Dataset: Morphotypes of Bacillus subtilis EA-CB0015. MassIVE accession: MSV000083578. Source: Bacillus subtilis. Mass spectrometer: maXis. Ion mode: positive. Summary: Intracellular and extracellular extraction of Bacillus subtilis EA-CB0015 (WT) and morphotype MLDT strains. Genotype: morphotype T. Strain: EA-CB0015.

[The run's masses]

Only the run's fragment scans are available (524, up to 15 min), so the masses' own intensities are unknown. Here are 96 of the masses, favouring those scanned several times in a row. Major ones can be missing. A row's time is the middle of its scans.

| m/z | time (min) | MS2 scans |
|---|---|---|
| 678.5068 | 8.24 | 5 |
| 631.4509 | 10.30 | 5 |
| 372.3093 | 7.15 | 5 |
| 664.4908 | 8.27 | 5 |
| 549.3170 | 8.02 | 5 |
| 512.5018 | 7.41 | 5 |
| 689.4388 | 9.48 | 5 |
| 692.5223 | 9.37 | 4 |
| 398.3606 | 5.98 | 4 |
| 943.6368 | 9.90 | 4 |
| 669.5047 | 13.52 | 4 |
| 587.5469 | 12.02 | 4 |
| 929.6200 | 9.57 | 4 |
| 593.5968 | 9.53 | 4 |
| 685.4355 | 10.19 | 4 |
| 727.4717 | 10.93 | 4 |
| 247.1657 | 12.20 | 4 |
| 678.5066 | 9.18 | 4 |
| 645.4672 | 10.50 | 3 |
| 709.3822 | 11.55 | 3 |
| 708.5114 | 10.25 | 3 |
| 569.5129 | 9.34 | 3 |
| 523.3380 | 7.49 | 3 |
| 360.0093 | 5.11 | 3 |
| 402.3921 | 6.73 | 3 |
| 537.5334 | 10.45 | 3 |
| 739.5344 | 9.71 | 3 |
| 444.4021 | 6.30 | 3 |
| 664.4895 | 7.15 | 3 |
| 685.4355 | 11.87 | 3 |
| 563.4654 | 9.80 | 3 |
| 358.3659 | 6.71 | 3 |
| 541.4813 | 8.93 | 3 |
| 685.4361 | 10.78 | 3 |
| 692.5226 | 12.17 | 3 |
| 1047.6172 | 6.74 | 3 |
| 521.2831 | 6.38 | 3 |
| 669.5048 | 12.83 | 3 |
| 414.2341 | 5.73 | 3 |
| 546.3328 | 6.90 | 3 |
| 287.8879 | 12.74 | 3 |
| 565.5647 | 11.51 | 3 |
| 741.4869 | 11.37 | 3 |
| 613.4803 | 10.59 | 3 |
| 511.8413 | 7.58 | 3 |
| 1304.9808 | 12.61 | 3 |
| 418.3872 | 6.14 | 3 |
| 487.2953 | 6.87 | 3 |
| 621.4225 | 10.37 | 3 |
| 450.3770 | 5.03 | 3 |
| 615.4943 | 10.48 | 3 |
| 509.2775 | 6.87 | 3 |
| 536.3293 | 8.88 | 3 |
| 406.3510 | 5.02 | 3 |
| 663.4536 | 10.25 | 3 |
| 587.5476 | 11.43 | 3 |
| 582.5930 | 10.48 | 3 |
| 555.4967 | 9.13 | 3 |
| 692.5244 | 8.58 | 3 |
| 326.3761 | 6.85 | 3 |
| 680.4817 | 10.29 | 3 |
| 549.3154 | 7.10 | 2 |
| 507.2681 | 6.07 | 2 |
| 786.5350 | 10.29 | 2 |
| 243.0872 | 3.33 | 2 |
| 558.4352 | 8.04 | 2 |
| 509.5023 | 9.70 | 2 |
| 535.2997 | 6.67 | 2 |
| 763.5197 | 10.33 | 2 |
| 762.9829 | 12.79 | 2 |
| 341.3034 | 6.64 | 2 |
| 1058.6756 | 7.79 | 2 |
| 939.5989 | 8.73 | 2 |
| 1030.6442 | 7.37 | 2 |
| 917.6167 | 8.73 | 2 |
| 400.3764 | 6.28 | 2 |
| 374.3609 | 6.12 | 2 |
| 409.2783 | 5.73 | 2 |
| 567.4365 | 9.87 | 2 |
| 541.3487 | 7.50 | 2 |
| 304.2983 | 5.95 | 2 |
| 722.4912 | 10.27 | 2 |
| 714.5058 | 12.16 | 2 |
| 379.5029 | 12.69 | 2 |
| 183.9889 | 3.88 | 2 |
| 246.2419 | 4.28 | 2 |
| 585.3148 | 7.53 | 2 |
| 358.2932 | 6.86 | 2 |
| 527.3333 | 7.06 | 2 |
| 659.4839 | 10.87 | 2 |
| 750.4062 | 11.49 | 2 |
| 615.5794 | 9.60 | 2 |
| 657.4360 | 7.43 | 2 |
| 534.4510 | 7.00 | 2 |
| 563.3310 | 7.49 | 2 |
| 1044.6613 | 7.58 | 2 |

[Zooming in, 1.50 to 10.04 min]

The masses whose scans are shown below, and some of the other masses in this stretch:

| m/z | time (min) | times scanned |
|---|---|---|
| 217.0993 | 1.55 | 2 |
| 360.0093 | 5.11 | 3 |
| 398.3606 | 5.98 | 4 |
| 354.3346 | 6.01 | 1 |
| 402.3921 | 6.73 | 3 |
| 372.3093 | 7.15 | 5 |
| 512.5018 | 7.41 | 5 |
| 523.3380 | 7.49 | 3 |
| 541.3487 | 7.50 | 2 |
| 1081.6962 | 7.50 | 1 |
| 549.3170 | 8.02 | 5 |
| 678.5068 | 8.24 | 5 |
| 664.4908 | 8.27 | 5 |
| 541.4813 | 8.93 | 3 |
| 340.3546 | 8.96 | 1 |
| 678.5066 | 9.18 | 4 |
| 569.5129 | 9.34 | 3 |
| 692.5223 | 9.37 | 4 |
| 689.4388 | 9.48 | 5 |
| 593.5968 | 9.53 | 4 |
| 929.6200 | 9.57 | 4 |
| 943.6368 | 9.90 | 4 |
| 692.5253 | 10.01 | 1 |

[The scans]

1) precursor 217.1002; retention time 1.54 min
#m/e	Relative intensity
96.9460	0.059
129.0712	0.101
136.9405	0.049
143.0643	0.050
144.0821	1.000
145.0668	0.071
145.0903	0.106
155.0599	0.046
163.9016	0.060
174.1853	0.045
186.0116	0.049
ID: By mass alone: 144.0821 C10H10N+, 129.0712 C10H9+. No formula scored well. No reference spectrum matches.

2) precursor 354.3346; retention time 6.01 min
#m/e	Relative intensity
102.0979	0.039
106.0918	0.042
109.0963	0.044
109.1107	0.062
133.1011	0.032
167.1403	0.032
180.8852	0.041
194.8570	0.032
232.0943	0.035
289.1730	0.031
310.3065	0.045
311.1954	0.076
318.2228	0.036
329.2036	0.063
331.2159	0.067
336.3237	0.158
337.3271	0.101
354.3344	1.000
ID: Ion formula probably C22H44NO2+. This scan alone may not settle the call.

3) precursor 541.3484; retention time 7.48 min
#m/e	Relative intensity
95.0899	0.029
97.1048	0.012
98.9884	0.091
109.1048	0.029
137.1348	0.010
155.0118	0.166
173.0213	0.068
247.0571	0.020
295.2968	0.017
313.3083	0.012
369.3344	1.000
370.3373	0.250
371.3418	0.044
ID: Tentatively the lipid LPG 20:0 (C26H53O9P, [M+H]+). Estimated probability 0.65.
Peak formulas, by exact mass: 173.0213 C3H10O6P+ | 369.3344 C23H45O3+

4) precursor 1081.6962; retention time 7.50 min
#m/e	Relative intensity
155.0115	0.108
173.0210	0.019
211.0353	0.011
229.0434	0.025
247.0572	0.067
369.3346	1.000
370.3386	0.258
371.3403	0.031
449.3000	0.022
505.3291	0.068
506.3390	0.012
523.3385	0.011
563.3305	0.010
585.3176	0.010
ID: Appears at about the same time as scan 3, and together they fit one molecule, C26H53O9P, as [M+H]+ there and [2M+H]+ here. Tentatively the lipid LPG 20:0 (C26H53O9P, [2M+H]+). This ion alone may not settle the call. Estimated probability 0.52.
Peak formulas, by exact mass: 155.0115 C3H8O5P+ | 369.3346 C23H45O3+

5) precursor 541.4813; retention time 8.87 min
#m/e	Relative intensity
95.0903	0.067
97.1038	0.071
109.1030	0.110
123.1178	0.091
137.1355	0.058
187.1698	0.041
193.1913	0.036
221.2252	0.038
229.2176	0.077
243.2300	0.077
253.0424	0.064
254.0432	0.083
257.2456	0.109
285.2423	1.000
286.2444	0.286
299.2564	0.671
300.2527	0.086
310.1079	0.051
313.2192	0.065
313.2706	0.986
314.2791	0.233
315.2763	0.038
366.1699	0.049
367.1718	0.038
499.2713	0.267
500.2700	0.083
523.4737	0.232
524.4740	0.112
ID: Likely formula C33H64O5 ([M+H]+, ion C33H65O5+).

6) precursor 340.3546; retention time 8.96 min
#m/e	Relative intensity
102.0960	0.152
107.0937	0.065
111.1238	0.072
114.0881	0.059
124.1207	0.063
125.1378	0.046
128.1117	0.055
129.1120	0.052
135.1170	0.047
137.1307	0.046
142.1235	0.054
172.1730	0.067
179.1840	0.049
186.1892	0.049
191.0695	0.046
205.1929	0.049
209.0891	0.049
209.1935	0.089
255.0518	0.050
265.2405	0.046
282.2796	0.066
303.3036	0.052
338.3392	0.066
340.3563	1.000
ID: Ion formula probably C22H46NO+. This scan alone may not settle the call.

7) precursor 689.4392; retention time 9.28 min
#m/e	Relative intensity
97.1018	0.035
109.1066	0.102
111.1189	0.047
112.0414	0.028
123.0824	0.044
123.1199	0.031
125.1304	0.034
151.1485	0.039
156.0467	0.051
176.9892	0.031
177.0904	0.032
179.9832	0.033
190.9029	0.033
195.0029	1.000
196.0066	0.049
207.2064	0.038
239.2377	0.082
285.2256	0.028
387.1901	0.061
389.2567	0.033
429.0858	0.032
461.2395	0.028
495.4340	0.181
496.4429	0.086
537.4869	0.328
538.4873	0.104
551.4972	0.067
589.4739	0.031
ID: No formula scored well. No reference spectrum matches. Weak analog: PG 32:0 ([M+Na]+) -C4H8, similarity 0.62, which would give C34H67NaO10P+.

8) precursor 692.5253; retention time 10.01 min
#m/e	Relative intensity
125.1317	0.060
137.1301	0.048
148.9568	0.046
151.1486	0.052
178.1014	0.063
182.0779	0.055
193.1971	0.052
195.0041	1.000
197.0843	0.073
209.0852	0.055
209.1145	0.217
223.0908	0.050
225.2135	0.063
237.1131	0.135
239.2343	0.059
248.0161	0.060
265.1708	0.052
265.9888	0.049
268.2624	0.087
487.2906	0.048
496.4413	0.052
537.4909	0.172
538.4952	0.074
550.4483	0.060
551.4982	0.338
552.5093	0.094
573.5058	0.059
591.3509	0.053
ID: Ion formula probably C37H75NO8P+. Estimated probability 0.55. Likely class: Glycerophospholipids.
Peak formulas, by exact mass: 125.1317 C9H17+ | 151.1486 C11H19+ | 193.1971 C14H25+ | 195.0041 C5H8O6P+ | 237.1131 C13H17O4+ | 268.2624 C17H34NO+ | 537.4909 C34H65O4+

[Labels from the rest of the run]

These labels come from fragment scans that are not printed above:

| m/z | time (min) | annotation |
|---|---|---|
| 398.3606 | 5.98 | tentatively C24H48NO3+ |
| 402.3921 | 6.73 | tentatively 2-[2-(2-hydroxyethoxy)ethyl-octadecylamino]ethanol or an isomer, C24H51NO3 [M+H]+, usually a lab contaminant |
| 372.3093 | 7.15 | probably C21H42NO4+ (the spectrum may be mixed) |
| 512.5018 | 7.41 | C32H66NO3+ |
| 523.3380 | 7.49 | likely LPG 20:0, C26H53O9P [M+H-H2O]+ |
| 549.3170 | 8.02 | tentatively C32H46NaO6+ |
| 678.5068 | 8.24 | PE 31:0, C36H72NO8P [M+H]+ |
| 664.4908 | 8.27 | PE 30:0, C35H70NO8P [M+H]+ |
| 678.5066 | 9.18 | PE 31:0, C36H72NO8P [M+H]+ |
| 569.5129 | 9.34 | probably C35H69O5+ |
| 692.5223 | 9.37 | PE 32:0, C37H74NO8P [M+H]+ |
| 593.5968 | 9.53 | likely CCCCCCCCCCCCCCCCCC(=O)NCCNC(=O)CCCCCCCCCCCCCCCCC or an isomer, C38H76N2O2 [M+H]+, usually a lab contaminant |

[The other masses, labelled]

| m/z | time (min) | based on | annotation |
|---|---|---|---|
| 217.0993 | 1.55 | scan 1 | unassigned |
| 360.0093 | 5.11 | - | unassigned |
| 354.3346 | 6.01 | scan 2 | tentatively C22H44NO2+ |
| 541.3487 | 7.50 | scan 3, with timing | probably [M+H]+ of the molecule that gives 523.3380 (likely LPG 20:0) |
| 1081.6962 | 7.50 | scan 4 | tentatively LPG 20:0, C26H53O9P [2M+H]+ |
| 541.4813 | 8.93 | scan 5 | probably C33H64O5 [M+H]+ |
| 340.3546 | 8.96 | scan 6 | tentatively C22H46NO+ |
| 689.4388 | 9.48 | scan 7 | unassigned |
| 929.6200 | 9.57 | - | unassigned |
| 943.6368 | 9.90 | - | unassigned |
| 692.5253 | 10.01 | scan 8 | tentatively C37H75NO8P+ |

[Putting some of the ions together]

- At 7.49 min, 2 masses probably come from one molecule, likely LPG 20:0 (C26H53O9P): 523.3380 [M+H-H2O]+ and 541.3487 [M+H]+.